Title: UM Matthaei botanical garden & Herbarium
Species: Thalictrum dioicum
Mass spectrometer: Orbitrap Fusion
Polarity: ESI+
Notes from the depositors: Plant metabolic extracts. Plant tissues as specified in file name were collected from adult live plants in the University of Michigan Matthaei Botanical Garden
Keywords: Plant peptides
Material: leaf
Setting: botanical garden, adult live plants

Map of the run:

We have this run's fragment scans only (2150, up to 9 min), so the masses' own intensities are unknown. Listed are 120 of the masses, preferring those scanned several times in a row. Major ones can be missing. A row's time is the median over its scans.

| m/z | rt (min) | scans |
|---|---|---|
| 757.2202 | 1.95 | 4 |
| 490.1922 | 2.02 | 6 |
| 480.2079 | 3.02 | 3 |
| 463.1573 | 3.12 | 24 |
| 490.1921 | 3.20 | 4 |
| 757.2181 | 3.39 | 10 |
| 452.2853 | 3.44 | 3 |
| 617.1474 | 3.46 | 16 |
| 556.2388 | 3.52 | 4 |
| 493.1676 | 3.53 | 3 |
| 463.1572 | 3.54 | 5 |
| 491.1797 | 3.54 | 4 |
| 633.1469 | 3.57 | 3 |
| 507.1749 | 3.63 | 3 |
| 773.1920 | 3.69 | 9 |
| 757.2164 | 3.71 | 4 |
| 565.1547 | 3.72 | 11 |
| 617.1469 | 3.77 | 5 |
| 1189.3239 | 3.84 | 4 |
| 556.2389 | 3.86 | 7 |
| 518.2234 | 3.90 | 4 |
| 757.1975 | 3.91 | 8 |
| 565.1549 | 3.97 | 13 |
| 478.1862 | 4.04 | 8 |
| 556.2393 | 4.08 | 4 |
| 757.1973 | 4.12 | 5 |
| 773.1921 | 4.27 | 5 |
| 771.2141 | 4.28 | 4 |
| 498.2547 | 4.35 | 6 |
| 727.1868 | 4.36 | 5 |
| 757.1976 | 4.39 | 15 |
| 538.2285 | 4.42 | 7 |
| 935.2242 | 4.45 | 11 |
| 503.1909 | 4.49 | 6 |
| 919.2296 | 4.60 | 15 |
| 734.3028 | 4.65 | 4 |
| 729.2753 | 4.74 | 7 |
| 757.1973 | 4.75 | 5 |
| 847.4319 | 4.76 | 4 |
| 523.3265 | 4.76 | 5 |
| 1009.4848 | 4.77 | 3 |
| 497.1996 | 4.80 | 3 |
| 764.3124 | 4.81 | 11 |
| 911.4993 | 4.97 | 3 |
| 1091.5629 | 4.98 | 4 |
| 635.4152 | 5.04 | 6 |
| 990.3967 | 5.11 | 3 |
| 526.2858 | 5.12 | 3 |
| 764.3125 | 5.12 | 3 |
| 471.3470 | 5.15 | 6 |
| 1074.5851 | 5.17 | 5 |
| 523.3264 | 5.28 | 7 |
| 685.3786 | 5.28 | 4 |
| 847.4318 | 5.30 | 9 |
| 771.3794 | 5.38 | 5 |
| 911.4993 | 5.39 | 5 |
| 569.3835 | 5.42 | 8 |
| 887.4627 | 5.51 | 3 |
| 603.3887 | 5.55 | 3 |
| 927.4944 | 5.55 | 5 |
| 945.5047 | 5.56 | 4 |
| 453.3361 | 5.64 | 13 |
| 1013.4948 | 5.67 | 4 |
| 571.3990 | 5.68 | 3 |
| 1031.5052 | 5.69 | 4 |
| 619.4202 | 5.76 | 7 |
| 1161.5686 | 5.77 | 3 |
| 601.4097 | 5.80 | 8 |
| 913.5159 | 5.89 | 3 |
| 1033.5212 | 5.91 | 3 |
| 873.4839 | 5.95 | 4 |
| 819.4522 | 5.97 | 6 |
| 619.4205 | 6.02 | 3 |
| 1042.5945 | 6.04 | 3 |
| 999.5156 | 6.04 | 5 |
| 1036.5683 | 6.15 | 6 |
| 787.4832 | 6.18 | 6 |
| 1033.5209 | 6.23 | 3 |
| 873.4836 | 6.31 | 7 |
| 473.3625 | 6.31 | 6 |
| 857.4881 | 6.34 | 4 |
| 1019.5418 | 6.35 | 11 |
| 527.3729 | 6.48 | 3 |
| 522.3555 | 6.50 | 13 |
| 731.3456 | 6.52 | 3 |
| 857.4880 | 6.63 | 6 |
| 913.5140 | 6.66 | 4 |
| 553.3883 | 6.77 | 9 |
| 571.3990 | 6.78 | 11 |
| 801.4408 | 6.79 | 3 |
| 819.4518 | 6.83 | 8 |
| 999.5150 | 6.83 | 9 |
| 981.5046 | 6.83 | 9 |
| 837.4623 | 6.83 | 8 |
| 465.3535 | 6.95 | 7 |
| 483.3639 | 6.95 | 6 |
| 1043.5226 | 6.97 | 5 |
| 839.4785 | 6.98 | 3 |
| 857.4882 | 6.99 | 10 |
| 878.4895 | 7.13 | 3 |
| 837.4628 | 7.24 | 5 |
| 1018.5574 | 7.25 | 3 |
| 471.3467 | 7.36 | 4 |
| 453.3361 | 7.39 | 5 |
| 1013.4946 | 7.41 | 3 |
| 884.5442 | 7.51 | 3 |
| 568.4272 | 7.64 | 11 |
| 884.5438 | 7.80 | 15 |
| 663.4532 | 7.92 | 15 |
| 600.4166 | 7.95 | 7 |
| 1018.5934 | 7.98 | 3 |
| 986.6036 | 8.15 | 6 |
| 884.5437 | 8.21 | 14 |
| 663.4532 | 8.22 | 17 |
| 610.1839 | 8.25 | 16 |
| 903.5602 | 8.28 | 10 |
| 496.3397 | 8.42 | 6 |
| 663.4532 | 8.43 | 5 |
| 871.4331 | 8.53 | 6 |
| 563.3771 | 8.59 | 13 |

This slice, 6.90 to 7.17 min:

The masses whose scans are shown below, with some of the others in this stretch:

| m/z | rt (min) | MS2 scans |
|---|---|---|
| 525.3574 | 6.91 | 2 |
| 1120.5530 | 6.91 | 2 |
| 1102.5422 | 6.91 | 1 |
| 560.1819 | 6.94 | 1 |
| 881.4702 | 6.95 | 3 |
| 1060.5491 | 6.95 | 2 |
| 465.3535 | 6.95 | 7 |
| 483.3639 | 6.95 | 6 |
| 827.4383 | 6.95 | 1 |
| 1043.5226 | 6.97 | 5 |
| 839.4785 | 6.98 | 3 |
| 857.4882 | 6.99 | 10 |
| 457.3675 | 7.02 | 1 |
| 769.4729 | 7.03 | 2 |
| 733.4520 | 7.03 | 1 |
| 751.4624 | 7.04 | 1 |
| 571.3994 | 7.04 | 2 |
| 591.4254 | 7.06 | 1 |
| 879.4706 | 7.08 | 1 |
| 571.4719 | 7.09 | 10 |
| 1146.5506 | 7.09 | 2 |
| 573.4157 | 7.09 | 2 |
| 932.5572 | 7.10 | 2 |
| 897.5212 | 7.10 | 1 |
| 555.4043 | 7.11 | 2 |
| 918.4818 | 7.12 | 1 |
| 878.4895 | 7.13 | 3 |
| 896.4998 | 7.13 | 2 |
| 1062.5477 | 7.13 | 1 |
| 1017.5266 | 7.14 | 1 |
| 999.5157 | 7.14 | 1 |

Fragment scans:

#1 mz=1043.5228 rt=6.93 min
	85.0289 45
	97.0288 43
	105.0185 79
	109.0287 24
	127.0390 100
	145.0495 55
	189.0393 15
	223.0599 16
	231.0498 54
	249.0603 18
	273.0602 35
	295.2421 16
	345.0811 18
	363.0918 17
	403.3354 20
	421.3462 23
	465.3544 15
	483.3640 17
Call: Fragments with one fitting formula: 109.0287 C6H5O2+, 105.0185 C3H5O4+, 97.0288 C5H5O2+, 85.0289 C4H5O2+.

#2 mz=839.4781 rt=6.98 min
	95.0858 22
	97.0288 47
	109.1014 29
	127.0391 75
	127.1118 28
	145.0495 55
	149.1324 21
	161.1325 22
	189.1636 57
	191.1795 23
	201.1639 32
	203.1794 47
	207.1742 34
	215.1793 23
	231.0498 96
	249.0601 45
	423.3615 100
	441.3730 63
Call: Composition C44H71O15+; not identified further. Likely class: Prenol lipids.
Peak formulas, by exact mass: 95.0858 = C7H11+; 97.0288 = C5H5O2+; 109.1014 = C8H13+; 127.1118 = C8H15O+; 149.1324 = C11H17+; 189.1636 = C14H21+; 191.1795 = C14H23+; 203.1794 = C15H23+; 207.1742 = C14H23O+; 215.1793 = C16H23+; 231.0498 = C9H11O7+; 249.0601 = C9H13O8+; 423.3615 = C30H47O+; 441.3730 = C30H49O2+

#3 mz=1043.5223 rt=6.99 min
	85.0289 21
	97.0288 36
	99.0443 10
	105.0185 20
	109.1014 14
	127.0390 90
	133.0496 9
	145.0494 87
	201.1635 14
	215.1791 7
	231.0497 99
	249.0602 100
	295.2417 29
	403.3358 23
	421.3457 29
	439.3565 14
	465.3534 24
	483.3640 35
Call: Fragments with one fitting formula: 133.0496 C5H9O4+, 109.1014 C8H13+, 105.0185 C3H5O4+, 99.0443 C5H7O2+, 97.0288 C5H5O2+, 85.0289 C4H5O2+.

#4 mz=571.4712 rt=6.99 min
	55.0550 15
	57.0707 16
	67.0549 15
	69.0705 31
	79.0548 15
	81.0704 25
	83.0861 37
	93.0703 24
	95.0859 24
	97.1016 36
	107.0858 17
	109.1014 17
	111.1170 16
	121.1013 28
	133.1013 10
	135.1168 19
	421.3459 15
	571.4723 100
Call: Ion formula probably C37H63O4+.
Peak formulas, by exact mass: 55.0550 = C4H7+; 57.0707 = C4H9+; 67.0549 = C5H7+; 69.0705 = C5H9+; 79.0548 = C6H7+; 81.0704 = C6H9+; 83.0861 = C6H11+; 93.0703 = C7H9+; 95.0859 = C7H11+; 97.1016 = C7H13+; 107.0858 = C8H11+; 109.1014 = C8H13+; 111.1170 = C8H15+; 571.4723 = C37H63O4+ precursor

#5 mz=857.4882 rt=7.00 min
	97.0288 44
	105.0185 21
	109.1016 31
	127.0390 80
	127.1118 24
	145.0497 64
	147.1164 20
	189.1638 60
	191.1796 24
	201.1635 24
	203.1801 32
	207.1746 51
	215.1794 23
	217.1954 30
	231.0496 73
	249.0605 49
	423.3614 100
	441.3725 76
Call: C44H73O16+; most likely C44H72O16 as [M+H]+. No structure assigned.
Peak formulas, by exact mass: 97.0288 = C5H5O2+; 105.0185 = C3H5O4+; 109.1016 = C8H13+; 127.1118 = C8H15O+; 189.1638 = C14H21+; 191.1796 = C14H23+; 203.1801 = C15H23+; 207.1746 = C14H23O+; 215.1794 = C16H23+; 217.1954 = C16H25+; 231.0496 = C9H11O7+; 249.0605 = C9H13O8+; 423.3614 = C30H47O+; 441.3725 = C30H49O2+

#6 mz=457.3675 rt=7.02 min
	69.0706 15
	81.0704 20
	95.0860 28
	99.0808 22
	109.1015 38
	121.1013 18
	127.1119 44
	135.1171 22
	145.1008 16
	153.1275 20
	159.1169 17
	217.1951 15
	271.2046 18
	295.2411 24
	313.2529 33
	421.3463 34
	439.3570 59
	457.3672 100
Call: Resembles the [M+H]+ spectrum of Elemonic acid (CC(C)=CCCC(C(=O)O)C1CCC2(C)C3=C(CCC12C)C1(C)CCC(=O)C(C)(C)C1CC3, m/z 455.3520); the precursor differs by +H2. That gives C30H48O3 ([M+H]+). Suggests two more hydrogens (a reduced form). The formula is firmer than the structure.
Peak formulas, by exact mass: 69.0706 = C5H9+; 81.0704 = C6H9+; 95.0860 = C7H11+; 99.0808 = C6H11O+; 109.1015 = C8H13+; 127.1119 = C8H15O+; 217.1951 = C16H25+; 295.2411 = C22H31+ loss of C8H18O3; 313.2529 = C22H33O+ loss of C8H16O2; 421.3463 = C30H45O+ loss of 2 H2O; 439.3570 = C30H47O2+ loss of H2O; 457.3672 = C30H49O3+ precursor

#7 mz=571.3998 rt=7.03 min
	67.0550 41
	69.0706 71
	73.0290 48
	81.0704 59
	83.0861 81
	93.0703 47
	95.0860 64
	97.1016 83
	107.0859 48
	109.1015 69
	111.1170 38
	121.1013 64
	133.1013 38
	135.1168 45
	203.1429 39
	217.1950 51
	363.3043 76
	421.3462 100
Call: Composition C35H55O6+; not identified further.
Peak formulas, by exact mass: 67.0550 = C5H7+; 69.0706 = C5H9+; 73.0290 = C3H5O2+; 81.0704 = C6H9+; 83.0861 = C6H11+; 93.0703 = C7H9+; 95.0860 = C7H11+; 97.1016 = C7H13+; 107.0859 = C8H11+; 109.1015 = C8H13+; 111.1170 = C8H15+; 203.1429 = C14H19O+; 217.1950 = C16H25+; 363.3043 = C27H39+; 421.3462 = C30H45O+ loss of C5H10O5

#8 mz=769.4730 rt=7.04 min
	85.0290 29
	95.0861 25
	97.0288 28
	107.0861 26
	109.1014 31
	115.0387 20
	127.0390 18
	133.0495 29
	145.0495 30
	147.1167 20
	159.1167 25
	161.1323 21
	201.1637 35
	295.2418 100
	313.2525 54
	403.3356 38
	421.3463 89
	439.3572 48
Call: Composition C41H69O13+; not identified further.
Peak formulas, by exact mass: 85.0290 = C4H5O2+; 95.0861 = C7H11+; 97.0288 = C5H5O2+; 107.0861 = C8H11+; 109.1014 = C8H13+; 115.0387 = C5H7O3+; 133.0495 = C5H9O4+; 295.2418 = C22H31+; 313.2525 = C22H33O+; 403.3356 = C30H43+; 421.3463 = C30H45O+; 439.3572 = C30H47O2+

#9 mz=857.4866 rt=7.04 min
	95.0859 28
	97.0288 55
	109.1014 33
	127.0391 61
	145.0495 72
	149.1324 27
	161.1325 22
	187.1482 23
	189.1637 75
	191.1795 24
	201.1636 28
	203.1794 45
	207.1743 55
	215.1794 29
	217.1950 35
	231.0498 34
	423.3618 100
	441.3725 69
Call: Composition C44H73O16+; not identified further.
Peak formulas, by exact mass: 95.0859 = C7H11+; 97.0288 = C5H5O2+; 109.1014 = C8H13+; 149.1324 = C11H17+; 189.1637 = C14H21+; 191.1795 = C14H23+; 203.1794 = C15H23+; 207.1743 = C14H23O+; 215.1794 = C16H23+; 217.1950 = C16H25+; 231.0498 = C9H11O7+; 423.3618 = C30H47O+; 441.3725 = C30H49O2+

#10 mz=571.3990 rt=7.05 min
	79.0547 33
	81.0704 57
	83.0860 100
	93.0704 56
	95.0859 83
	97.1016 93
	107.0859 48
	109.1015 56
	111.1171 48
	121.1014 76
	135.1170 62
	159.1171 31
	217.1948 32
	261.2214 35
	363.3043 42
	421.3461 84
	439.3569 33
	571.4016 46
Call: Composition C35H55O6+; not identified further.
Peak formulas, by exact mass: 79.0547 = C6H7+; 81.0704 = C6H9+; 83.0860 = C6H11+; 93.0704 = C7H9+; 95.0859 = C7H11+; 97.1016 = C7H13+; 107.0859 = C8H11+; 109.1015 = C8H13+; 111.1171 = C8H15+; 217.1948 = C16H25+; 261.2214 = C18H29O+; 363.3043 = C27H39+; 421.3461 = C30H45O+ loss of C5H10O5; 439.3569 = C30H47O2+ loss of C5H8O4; 571.4016 = C35H55O6+ precursor

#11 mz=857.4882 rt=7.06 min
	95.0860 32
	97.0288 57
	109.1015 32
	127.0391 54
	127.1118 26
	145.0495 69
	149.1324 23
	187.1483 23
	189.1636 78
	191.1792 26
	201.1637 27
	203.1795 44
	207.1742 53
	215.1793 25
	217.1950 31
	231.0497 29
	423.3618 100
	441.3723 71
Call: C44H73O16+; most likely C44H72O16 as [M+H]+. No structure assigned.
Peak formulas, by exact mass: 95.0860 = C7H11+; 97.0288 = C5H5O2+; 109.1015 = C8H13+; 127.1118 = C8H15O+; 149.1324 = C11H17+; 189.1636 = C14H21+; 191.1792 = C14H23+; 203.1795 = C15H23+; 207.1742 = C14H23O+; 215.1793 = C16H23+; 217.1950 = C16H25+; 231.0497 = C9H11O7+; 423.3618 = C30H47O+; 441.3723 = C30H49O2+

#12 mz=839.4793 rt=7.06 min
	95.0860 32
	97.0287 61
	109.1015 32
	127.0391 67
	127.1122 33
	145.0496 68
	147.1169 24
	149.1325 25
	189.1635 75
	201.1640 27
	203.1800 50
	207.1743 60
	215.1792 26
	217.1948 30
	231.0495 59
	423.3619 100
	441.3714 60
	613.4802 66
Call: Elutes with scan 5, and together they fit one molecule, C44H72O16, as [M+H]+ there and [M+H-H2O]+ here. The ion is then C44H71O15+.
Peak formulas, by exact mass: 95.0860 = C7H11+; 97.0287 = C5H5O2+; 109.1015 = C8H13+; 127.1122 = C8H15O+; 149.1325 = C11H17+; 189.1635 = C14H21+; 203.1800 = C15H23+; 207.1743 = C14H23O+; 215.1792 = C16H23+; 217.1948 = C16H25+; 231.0495 = C9H11O7+; 423.3619 = C30H47O+; 441.3714 = C30H49O2+

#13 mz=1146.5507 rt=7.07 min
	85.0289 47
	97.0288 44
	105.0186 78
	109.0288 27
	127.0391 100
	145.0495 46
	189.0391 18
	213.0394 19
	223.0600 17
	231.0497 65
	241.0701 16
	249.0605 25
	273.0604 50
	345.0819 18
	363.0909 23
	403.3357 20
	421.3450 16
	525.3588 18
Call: Fragments with one fitting formula: 109.0288 C6H5O2+, 105.0186 C3H5O4+, 97.0288 C5H5O2+, 85.0289 C4H5O2+.

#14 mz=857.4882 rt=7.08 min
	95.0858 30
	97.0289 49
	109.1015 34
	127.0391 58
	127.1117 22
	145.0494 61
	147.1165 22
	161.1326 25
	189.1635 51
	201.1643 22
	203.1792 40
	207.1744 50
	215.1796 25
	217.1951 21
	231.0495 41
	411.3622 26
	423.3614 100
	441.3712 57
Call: C44H73O16+; most likely C44H72O16 as [M+H]+. No structure assigned.
Peak formulas, by exact mass: 95.0858 = C7H11+; 97.0289 = C5H5O2+; 109.1015 = C8H13+; 127.1117 = C8H15O+; 189.1635 = C14H21+; 203.1792 = C15H23+; 207.1744 = C14H23O+; 215.1796 = C16H23+; 217.1951 = C16H25+; 231.0495 = C9H11O7+; 411.3622 = C29H47O+; 423.3614 = C30H47O+; 441.3712 = C30H49O2+

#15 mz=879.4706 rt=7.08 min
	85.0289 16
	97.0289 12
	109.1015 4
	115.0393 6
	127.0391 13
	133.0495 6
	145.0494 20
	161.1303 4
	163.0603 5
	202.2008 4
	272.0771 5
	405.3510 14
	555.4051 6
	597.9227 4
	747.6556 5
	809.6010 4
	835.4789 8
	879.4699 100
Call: Mass differences fit CO2 to 835.4789. Fragments with one fitting formula: 163.0603 C6H11O5+, 115.0393 C5H7O3+, 109.1015 C8H13+, 97.0289 C5H5O2+, 85.0289 C4H5O2+. Often a marker: 163.0603 (hexose oxonium); isomers are possible.

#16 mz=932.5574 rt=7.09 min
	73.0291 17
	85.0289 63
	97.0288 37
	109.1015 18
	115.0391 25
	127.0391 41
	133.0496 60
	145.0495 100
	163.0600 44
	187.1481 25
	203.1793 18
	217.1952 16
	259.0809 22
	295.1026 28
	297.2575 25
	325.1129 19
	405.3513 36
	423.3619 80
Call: C47H82NO17+; most likely C47H78O17 as [M+NH4]+. No structure assigned. Likely class: Prenol lipids.
Peak formulas, by exact mass: 73.0291 = C3H5O2+; 85.0289 = C4H5O2+; 97.0288 = C5H5O2+; 109.1015 = C8H13+; 115.0391 = C5H7O3+; 133.0496 = C5H9O4+; 163.0600 = C6H11O5+; 203.1793 = C15H23+; 217.1952 = C16H25+; 259.0809 = C11H15O7+; 295.1026 = C11H19O9+; 297.2575 = C22H33+; 325.1129 = C12H21O10+; 405.3513 = C30H45+; 423.3619 = C30H47O+

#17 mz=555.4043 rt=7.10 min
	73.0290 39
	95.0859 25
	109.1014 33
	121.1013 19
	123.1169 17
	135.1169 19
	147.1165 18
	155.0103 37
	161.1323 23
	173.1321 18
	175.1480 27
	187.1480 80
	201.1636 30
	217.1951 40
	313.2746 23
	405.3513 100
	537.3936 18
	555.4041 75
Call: Composition C35H55O5+; not identified further.
Peak formulas, by exact mass: 73.0290 = C3H5O2+; 95.0859 = C7H11+; 109.1014 = C8H13+; 123.1169 = C9H15+; 217.1951 = C16H25+; 313.2746 = C19H37O3+; 405.3513 = C30H45+ loss of C5H10O5; 537.3936 = C35H53O4+ loss of H2O; 555.4041 = C35H55O5+ precursor

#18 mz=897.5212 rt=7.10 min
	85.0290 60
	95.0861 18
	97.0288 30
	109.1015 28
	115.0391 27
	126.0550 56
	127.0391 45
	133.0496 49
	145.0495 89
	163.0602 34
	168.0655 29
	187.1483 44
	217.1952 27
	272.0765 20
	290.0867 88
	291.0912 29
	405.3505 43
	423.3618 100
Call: Ion formula probably C47H77O16+.
Peak formulas, by exact mass: 85.0290 = C4H5O2+; 95.0861 = C7H11+; 97.0288 = C5H5O2+; 109.1015 = C8H13+; 115.0391 = C5H7O3+; 133.0496 = C5H9O4+; 163.0602 = C6H11O5+; 217.1952 = C16H25+; 405.3505 = C30H45+; 423.3618 = C30H47O+

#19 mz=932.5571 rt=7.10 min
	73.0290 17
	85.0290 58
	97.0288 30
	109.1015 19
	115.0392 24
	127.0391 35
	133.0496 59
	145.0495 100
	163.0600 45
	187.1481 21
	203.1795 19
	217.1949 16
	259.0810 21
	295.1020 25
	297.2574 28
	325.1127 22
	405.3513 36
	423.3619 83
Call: C47H82NO17+; most likely C47H78O17 as [M+NH4]+. No structure assigned. Likely class: Prenol lipids.
Peak formulas, by exact mass: 73.0290 = C3H5O2+; 85.0290 = C4H5O2+; 97.0288 = C5H5O2+; 109.1015 = C8H13+; 115.0392 = C5H7O3+; 133.0496 = C5H9O4+; 163.0600 = C6H11O5+; 203.1795 = C15H23+; 217.1949 = C16H25+; 259.0810 = C11H15O7+; 295.1020 = C11H19O9+; 297.2574 = C22H33+; 325.1127 = C12H21O10+; 405.3513 = C30H45+; 423.3619 = C30H47O+

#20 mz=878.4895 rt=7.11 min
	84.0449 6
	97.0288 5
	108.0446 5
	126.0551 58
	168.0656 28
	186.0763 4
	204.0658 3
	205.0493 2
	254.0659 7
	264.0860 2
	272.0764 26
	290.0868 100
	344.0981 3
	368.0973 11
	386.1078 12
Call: Ion formula probably C46H72NO15+.
Peak formulas, by exact mass: 84.0449 = C4H6NO+; 97.0288 = C5H5O2+; 108.0446 = C6H6NO+; 126.0551 = C6H8NO2+; 168.0656 = C8H10NO3+; 254.0659 = C11H12NO6+; 272.0764 = C11H14NO7+; 290.0868 = C11H16NO8+; 368.0973 = C16H18NO9+; 386.1078 = C16H20NO10+

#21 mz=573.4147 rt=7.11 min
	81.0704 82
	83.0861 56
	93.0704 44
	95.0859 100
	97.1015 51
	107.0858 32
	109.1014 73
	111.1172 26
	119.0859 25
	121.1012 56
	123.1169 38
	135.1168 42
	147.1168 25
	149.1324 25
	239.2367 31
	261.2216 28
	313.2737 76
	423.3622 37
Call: Composition C35H57O6+; not identified further. This ion alone may not settle the call.
Peak formulas, by exact mass: 81.0704 = C6H9+; 83.0861 = C6H11+; 93.0704 = C7H9+; 95.0859 = C7H11+; 97.1015 = C7H13+; 107.0858 = C8H11+; 109.1014 = C8H13+; 111.1172 = C8H15+; 119.0859 = C9H11+; 123.1169 = C9H15+; 149.1324 = C11H17+; 239.2367 = C16H31O+; 261.2216 = C18H29O+; 313.2737 = C19H37O3+; 423.3622 = C30H47O+ loss of C5H10O5

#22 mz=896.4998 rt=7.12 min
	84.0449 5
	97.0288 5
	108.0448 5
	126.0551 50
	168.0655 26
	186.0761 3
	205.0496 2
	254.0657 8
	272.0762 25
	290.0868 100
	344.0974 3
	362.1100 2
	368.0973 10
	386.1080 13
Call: Composition C46H74NO16+; not identified further.
Peak formulas, by exact mass: 84.0449 = C4H6NO+; 97.0288 = C5H5O2+; 108.0448 = C6H6NO+; 126.0551 = C6H8NO2+; 168.0655 = C8H10NO3+; 254.0657 = C11H12NO6+; 272.0762 = C11H14NO7+; 290.0868 = C11H16NO8+; 368.0973 = C16H18NO9+; 386.1080 = C16H20NO10+

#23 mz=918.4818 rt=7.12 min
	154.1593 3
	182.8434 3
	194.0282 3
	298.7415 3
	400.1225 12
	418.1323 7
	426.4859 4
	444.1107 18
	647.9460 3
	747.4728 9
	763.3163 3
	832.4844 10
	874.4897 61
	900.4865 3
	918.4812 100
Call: Composition C46H73NNaO16+; not identified further. This ion alone may not settle the call.
Peak formulas, by exact mass: 154.1593 = C10H20N+; 418.1323 = C15H25NNaO11+; 444.1107 = C16H23NNaO12+; 763.3163 = C36H52NaO16+ loss of C10H21N; 874.4897 = C45H73NNaO14+ loss of CO2; 918.4812 = C46H73NNaO16+ precursor

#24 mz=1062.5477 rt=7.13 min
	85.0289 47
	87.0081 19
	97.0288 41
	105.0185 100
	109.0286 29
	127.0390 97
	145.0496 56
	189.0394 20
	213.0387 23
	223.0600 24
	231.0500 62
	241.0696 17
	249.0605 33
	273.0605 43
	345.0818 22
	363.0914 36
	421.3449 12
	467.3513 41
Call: C51H84NO22+; most likely C51H80O22 as [M+NH4]+. No structure assigned.
Peak formulas, by exact mass: 85.0289 = C4H5O2+; 87.0081 = C3H3O3+; 97.0288 = C5H5O2+; 105.0185 = C3H5O4+; 109.0286 = C6H5O2+; 189.0394 = C7H9O6+; 213.0387 = C9H9O6+; 223.0600 = C11H11O5+; 231.0500 = C9H11O7+; 249.0605 = C9H13O8+; 273.0605 = C11H13O8+; 345.0818 = C14H17O10+; 363.0914 = C14H19O11+; 467.3513 = C31H47O3+

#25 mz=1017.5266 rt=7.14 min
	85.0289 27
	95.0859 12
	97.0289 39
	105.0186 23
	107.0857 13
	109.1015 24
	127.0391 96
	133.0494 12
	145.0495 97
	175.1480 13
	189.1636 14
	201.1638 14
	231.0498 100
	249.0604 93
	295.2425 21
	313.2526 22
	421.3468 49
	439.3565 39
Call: C50H81O21+; most likely C50H80O21 as [M+H]+. No structure assigned.
Peak formulas, by exact mass: 85.0289 = C4H5O2+; 95.0859 = C7H11+; 97.0289 = C5H5O2+; 105.0186 = C3H5O4+; 107.0857 = C8H11+; 109.1015 = C8H13+; 133.0494 = C5H9O4+; 189.1636 = C14H21+; 231.0498 = C9H11O7+; 249.0604 = C9H13O8+; 295.2425 = C22H31+; 313.2526 = C22H33O+; 421.3468 = C30H45O+; 439.3565 = C30H47O2+

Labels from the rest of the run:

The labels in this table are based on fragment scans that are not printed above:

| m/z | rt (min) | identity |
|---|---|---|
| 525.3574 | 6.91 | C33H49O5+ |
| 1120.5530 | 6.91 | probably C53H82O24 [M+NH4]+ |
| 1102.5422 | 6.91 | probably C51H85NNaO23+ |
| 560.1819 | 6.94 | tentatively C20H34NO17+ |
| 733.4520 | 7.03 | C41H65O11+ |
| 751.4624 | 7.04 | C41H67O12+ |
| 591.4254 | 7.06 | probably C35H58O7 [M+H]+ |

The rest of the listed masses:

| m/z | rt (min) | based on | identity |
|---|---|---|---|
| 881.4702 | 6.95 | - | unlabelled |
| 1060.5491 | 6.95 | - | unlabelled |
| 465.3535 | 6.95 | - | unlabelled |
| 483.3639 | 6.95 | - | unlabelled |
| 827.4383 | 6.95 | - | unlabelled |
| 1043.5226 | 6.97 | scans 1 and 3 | unlabelled |
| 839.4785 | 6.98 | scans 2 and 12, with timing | probably [M+H-H2O]+ of the molecule that gives 857.4882 (C44H72O16) |
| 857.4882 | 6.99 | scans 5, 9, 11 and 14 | probably C44H72O16 [M+H]+ |
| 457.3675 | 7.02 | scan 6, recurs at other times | probably C30H48O3 [M+H]+ (perhaps background, or a peak's tail) |
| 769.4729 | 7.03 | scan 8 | C41H69O13+ |
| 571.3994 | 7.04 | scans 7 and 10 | C35H55O6+ |
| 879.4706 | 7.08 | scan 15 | unlabelled |
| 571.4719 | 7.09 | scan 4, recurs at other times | tentatively C37H63O4+ (perhaps background, or a peak's tail) |
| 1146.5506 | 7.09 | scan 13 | unlabelled |
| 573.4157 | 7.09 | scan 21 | probably C35H57O6+ |
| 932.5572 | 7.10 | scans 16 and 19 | probably C47H78O17 [M+NH4]+ |
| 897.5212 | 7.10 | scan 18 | tentatively C47H77O16+ |
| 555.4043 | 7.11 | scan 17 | C35H55O5+ |
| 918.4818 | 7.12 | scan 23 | probably C46H73NNaO16+ |
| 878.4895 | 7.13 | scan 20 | tentatively C46H72NO15+ |
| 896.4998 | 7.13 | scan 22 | C46H74NO16+ |
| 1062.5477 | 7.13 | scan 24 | probably C51H80O22 [M+NH4]+ |
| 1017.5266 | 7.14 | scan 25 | probably C50H80O21 [M+H]+ |
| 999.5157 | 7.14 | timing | probably [M+H-H2O]+ of the molecule that gives 1017.5266 (C50H80O21) |

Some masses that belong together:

- At 6.99 min, 2 masses probably come from one molecule, C44H72O16: 857.4882 [M+H]+ and 839.4785 [M+H-H2O]+.
- At 7.14 min, 2 masses probably come from one molecule, C50H80O21: 1017.5266 [M+H]+ and 999.5157 [M+H-H2O]+.